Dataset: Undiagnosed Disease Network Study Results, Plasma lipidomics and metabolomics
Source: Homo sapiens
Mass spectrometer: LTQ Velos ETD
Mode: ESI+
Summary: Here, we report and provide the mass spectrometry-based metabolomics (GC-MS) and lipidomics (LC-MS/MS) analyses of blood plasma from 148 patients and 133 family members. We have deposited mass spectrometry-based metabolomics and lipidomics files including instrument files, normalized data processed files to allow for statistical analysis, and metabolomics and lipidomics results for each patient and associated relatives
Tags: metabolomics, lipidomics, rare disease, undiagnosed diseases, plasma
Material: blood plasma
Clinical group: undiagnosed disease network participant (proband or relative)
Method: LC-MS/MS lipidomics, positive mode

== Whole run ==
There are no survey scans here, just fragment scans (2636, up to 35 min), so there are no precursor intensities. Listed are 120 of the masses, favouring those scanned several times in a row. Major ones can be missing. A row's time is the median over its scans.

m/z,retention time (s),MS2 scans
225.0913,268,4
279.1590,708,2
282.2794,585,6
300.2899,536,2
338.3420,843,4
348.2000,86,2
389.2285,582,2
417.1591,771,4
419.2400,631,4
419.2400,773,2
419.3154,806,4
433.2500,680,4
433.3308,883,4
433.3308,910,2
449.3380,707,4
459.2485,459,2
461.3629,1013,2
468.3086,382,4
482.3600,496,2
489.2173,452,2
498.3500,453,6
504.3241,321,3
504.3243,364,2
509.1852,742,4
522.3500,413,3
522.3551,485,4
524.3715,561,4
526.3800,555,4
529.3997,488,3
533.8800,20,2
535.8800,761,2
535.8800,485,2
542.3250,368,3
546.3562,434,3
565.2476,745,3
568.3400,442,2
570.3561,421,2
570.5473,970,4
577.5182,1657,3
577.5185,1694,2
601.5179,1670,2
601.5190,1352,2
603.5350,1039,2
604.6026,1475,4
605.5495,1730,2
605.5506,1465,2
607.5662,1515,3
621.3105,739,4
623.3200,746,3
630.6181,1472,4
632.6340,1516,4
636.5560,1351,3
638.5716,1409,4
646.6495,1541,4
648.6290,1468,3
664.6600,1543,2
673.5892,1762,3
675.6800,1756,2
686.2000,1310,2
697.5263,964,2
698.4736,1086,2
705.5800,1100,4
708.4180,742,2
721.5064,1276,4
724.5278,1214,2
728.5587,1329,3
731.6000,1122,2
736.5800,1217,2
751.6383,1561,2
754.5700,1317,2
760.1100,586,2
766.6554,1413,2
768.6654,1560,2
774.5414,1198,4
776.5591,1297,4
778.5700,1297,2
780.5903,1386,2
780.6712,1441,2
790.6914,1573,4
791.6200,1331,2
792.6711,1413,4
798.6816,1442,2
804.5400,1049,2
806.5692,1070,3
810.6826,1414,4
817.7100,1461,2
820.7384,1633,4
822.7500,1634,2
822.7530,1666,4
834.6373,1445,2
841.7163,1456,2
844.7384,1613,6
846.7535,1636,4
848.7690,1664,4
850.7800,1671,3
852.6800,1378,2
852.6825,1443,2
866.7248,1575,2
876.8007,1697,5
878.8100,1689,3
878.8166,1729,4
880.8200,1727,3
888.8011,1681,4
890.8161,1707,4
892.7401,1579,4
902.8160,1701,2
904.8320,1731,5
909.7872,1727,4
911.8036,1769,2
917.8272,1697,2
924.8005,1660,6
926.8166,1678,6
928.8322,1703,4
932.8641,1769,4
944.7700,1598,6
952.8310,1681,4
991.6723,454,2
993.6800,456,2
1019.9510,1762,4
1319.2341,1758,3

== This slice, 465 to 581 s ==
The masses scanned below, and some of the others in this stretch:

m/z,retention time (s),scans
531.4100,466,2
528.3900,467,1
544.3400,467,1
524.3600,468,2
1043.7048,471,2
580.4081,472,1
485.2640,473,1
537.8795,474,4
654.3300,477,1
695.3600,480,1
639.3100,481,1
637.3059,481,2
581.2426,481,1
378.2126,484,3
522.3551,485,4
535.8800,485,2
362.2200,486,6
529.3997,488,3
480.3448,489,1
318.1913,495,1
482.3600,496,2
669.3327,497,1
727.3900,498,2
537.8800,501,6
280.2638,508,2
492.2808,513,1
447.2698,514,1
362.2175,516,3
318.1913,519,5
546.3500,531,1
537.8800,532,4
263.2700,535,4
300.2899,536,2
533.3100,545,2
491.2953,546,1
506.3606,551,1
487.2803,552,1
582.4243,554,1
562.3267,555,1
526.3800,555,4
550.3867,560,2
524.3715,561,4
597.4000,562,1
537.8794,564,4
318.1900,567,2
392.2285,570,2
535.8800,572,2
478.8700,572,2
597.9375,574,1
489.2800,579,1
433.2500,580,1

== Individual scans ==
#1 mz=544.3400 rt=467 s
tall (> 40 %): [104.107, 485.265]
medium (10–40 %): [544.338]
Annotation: Probably LPC 20:4, C28H50NO7P, as [M+H]+. (p = 0.87).
Annotated peaks: 544.338 C28H51NO7P+ precursor; 485.265 C25H42O7P+; 104.107 C5H14NO+

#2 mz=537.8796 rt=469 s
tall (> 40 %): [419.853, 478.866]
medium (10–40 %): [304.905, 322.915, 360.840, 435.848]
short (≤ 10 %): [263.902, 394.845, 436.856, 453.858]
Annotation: Reads as inorganic or metal-containing ion. (p = 0.80)

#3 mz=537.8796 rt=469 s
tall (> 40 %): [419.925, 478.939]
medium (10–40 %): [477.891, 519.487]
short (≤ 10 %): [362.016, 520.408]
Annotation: Reads as inorganic or metal-containing ion. A better scan would help confirm this. (p = 0.78)

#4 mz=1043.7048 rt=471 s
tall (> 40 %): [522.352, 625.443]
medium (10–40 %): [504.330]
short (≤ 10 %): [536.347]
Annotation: Composition C52H105N2O14P2+; not identified further. A better scan would help confirm this. Much of the strong signal is not assigned to this ion.

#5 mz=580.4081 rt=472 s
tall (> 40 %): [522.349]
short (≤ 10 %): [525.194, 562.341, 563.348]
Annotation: Best ion formula, uncertain: C28H59N3O7P+. A better scan would help confirm this. Much of the strong signal is not assigned to this ion.

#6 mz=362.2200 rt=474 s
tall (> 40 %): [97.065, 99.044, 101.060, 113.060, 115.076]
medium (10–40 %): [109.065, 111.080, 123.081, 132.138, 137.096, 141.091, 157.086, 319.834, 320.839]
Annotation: Fragments with one fitting formula: 141.091 C8H13O2+, 132.138 C7H18NO+, 123.081 C8H11O+, 115.076 C6H11O2+, 113.060 C6H9O2+, 101.060 C5H9O2+. No formula scored well. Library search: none.

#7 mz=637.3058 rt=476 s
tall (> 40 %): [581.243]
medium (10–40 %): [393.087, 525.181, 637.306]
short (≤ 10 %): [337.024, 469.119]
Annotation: Best ion formula, uncertain: C33H51O8P2+. Another ion of the same compound would help confirm this. (p = 0.66).
Annotated peaks: 637.306 C33H51O8P2+ precursor; 581.243 C29H43O8P2+; 525.181 C25H35O8P2+; 469.119 C21H27O8P2+; 393.087 C15H23O8P2+; 337.024 C11H15O8P2+

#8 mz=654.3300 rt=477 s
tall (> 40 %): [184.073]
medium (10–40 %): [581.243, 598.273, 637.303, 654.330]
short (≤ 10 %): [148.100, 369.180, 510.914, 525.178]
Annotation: Best ion formula, uncertain: C33H54NO8P2+. (p = 0.62).
Annotated peaks: 654.330 C33H54NO8P2+ precursor; 637.303 C33H51O8P2+; 581.243 C29H43O8P2+; 525.178 C25H35O8P2+; 184.073 C5H15NO4P+

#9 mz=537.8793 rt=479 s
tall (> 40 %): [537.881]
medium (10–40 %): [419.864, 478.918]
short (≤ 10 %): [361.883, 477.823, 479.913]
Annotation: Reads as inorganic or metal-containing ion. A better scan would help confirm this. (p = 0.78)

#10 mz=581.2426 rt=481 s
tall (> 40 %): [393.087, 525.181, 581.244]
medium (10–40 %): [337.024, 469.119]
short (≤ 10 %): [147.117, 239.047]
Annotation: Precursor loses C4H8 to 525.181. Fragments with one fitting formula: 147.117 C11H15+. No formula scored well. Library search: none.

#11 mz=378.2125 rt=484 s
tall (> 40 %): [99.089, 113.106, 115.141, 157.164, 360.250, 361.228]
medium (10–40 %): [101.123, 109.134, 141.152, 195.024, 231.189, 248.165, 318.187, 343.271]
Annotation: Best ion formula, uncertain: C17H32NO8+. A better scan would help confirm this.

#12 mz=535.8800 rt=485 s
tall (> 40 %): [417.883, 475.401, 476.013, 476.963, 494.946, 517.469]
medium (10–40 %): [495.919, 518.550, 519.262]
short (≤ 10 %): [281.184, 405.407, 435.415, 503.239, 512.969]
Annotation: Reads as inorganic or metal-containing ion. A better scan would help confirm this. (p = 0.78)

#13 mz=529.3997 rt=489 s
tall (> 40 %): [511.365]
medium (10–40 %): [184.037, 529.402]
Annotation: Best ion formula, uncertain: C32H53N2O4+. A better scan would help confirm this. (p = 0.82).
Annotated peaks: 529.402 C32H53N2O4+ precursor; 511.365 C32H49NO4+•

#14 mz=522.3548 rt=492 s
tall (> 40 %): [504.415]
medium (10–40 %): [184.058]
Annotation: Best ion formula, uncertain: C26H53NO7P+. A better scan would help confirm this. Much of the strong signal is not assigned to this ion.

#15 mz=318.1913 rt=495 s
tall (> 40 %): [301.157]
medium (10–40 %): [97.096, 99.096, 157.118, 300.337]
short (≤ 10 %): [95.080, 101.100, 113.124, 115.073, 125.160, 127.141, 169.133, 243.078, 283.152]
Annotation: Composition C15H28NO6+; not identified further. A better scan would help confirm this. Much of the strong signal is not assigned to this ion.

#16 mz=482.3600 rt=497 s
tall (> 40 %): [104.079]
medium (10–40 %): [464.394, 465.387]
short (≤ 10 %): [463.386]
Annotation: Composition C24H53NO6P+; not identified further. A better scan would help confirm this.

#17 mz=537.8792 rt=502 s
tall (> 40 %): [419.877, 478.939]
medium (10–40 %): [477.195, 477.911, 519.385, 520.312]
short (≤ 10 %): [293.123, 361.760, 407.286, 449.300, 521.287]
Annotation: Reads as inorganic or metal-containing ion. A better scan would help confirm this. (p = 0.78)

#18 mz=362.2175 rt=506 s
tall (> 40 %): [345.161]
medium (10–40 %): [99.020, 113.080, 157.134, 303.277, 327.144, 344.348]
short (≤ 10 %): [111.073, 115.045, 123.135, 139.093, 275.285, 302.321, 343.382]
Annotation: Composition C17H32NO7+; not identified further. A better scan would help confirm this.

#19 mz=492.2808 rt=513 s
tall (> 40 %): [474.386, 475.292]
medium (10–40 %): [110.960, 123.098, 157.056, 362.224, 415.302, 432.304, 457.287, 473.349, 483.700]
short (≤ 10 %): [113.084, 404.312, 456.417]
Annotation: Best ion formula, uncertain: C23H42NO10+. A better scan would help confirm this.

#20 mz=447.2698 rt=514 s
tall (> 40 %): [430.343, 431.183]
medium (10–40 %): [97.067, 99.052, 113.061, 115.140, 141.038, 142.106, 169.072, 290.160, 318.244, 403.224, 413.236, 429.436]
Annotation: No formula scored well. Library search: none.

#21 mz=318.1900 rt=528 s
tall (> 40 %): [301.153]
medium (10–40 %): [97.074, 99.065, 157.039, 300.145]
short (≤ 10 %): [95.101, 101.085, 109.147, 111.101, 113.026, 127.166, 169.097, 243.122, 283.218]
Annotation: Composition C15H28NO6+; not identified further. A better scan would help confirm this.

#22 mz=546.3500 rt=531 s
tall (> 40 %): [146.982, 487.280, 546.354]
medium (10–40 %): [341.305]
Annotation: Probably LPC 18:0, C26H54NO7P, as [M+Na]+. (p = 0.74).
Annotated peaks: 546.354 C26H54NNaO7P+ precursor; 487.280 C23H45NaO7P+; 341.305 C21H41O3+; 146.982 C2H5NaO4P+

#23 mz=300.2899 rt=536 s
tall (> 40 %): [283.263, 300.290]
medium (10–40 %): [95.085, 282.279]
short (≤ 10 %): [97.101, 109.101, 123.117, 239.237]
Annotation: [M+H]+ of C18H37NO2; probably Palmitoylethanolamide, CCCCCCCCCCCCCCCC(=O)NCCO or a near isomer. (p = 0.75). Class: Organonitrogen compounds.
Annotated peaks: 300.290 C18H38NO2+ precursor; 283.263 C18H35O2+; 282.279 C18H36NO+; 239.237 C16H31O+; 123.117 C9H15+; 109.101 C8H13+; 97.101 C7H13+; 95.085 C7H11+

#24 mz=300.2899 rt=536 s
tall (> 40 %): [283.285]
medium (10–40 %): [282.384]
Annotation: Composition C18H38NO2+; not identified further. A better scan would help confirm this.

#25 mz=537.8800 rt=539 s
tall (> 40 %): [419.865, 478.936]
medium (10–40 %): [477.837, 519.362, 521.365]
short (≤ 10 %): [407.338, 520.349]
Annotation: Reads as inorganic or metal-containing ion. A better scan would help confirm this. (p = 0.78)

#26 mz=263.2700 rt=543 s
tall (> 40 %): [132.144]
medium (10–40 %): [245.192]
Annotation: Best ion formula, uncertain: C14H35N2O2+. A better scan would help confirm this. Much of the strong signal is not assigned to this ion.

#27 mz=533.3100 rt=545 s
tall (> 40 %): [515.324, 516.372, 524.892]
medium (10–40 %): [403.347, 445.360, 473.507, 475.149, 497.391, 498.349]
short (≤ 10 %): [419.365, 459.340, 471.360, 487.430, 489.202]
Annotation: Best ion formula, uncertain: C30H45O8+. A better scan would help confirm this.

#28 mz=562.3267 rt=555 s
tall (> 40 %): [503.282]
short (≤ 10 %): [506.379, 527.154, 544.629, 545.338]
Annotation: Composition C26H54KNO7P+; not identified further. A better scan would help confirm this.

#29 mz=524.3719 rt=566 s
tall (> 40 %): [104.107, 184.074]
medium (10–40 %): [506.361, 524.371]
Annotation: Level 3: LPC 18:0 | C26H54NO7P | [M+H]+.
Annotated peaks: 524.371 C26H55NO7P+ precursor; 506.361 C26H53NO6P+; 184.074 C5H15NO4P+; 104.107 C5H14NO+

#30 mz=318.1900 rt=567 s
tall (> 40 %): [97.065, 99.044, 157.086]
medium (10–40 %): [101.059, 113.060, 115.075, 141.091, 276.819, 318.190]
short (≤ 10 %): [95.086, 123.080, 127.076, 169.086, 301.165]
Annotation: Ion C15H28NO6+, likely [M+NH4]+ of C15H24O6; structure open. (p = 0.92).
Annotated peaks: 318.190 C15H28NO6+ precursor; 301.165 C15H25O6+; 169.086 C9H13O3+; 157.086 C8H13O3+; 141.091 C8H13O2+; 123.080 C8H11O+; 115.075 C6H11O2+; 113.060 C6H9O2+; 101.059 C5H9O2+; 99.044 C5H7O2+; 97.065 C6H9O+; 95.086 C7H11+

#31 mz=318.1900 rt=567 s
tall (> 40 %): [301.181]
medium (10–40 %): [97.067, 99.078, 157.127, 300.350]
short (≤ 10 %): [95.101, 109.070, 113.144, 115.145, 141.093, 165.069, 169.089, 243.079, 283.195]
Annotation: Composition C15H28NO6+; not identified further. A better scan would help confirm this. Much of the strong signal is not assigned to this ion.

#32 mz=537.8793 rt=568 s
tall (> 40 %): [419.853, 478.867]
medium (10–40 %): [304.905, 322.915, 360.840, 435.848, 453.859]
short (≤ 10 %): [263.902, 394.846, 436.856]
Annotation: Reads as inorganic or metal-containing ion. (p = 0.80)

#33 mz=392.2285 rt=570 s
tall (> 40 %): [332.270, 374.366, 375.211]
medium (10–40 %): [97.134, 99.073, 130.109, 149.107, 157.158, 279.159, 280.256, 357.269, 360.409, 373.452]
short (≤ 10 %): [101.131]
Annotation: Fragments with one fitting formula: 149.107 C9H13N2+. No formula scored well. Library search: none.

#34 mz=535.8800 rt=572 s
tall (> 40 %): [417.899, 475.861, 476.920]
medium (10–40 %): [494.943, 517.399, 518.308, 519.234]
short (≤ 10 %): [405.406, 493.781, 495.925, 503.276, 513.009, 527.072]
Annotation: Reads as inorganic or metal-containing ion. A better scan would help confirm this. (p = 0.78)

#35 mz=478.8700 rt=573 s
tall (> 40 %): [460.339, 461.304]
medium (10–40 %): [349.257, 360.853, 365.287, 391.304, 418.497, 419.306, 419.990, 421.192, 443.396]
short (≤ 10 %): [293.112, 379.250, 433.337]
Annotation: Reads as inorganic or metal-containing ion. A better scan would help confirm this. (p = 0.78)

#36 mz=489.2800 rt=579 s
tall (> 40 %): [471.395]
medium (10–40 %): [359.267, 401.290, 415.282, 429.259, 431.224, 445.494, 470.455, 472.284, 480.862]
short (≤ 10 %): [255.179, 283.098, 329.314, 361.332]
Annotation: Best ion formula, uncertain: C26H42NaO7+. A better scan would help confirm this.

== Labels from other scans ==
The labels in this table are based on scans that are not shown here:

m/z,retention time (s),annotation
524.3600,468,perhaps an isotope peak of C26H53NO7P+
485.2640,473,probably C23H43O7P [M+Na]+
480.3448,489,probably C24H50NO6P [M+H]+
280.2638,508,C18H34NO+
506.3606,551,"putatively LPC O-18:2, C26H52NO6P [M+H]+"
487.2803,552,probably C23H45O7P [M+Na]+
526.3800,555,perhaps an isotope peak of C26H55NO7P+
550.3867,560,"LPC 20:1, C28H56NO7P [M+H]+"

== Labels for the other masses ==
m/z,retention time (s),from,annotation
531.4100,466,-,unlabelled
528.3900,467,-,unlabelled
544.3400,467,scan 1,"likely LPC 20:4, C28H50NO7P [M+H]+"
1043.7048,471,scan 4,probably C52H105N2O14P2+ (the spectrum may be mixed)
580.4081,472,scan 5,tentatively C28H59N3O7P+ (the spectrum may be mixed)
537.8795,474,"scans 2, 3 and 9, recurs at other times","probably an inorganic or metal-containing ion (perhaps background, or a peak's tail)"
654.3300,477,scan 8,tentatively C33H54NO8P2+
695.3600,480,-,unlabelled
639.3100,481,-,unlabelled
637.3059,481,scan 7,tentatively C33H51O8P2+
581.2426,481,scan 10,unlabelled
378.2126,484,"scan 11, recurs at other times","tentatively C17H32NO8+ (perhaps background, or a peak's tail)"
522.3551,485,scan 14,tentatively C26H53NO7P+ (the spectrum may be mixed)
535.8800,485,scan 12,probably an inorganic or metal-containing ion
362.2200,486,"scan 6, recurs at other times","unlabelled (perhaps background, or a peak's tail)"
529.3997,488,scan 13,tentatively C32H53N2O4+
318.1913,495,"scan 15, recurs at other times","probably C15H28NO6+ (the spectrum may be mixed) (perhaps background, or a peak's tail)"
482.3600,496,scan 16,probably C24H53NO6P+
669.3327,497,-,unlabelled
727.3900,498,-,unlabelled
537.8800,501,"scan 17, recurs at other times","probably an inorganic or metal-containing ion (perhaps background, or a peak's tail)"
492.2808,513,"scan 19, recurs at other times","tentatively C23H42NO10+ (perhaps background, or a peak's tail)"
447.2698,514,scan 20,unlabelled
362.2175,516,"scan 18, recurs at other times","probably C17H32NO7+ (perhaps background, or a peak's tail)"
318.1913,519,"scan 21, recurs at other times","probably C15H28NO6+ (perhaps background, or a peak's tail)"
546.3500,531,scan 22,"likely LPC 18:0, C26H54NO7P [M+Na]+"
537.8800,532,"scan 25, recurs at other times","probably an inorganic or metal-containing ion (perhaps background, or a peak's tail)"
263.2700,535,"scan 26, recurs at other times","tentatively C14H35N2O2+ (the spectrum may be mixed) (perhaps background, or a peak's tail)"
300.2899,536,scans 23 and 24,"likely Palmitoylethanolamide or an isomer, C18H37NO2 [M+H]+"
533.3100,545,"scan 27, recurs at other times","tentatively C30H45O8+ (perhaps background, or a peak's tail)"
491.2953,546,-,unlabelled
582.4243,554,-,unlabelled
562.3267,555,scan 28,probably C26H54KNO7P+
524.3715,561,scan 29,"LPC 18:0, C26H54NO7P [M+H]+"
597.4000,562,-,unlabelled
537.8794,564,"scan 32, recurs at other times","probably an inorganic or metal-containing ion (perhaps background, or a peak's tail)"
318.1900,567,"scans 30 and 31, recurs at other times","probably C15H24O6 [M+NH4]+ (perhaps background, or a peak's tail)"
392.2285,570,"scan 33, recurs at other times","unlabelled (perhaps background, or a peak's tail)"
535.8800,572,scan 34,probably an inorganic or metal-containing ion
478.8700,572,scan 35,probably an inorganic or metal-containing ion
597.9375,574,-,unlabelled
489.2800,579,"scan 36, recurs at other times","tentatively C26H42NaO7+ (perhaps background, or a peak's tail)"
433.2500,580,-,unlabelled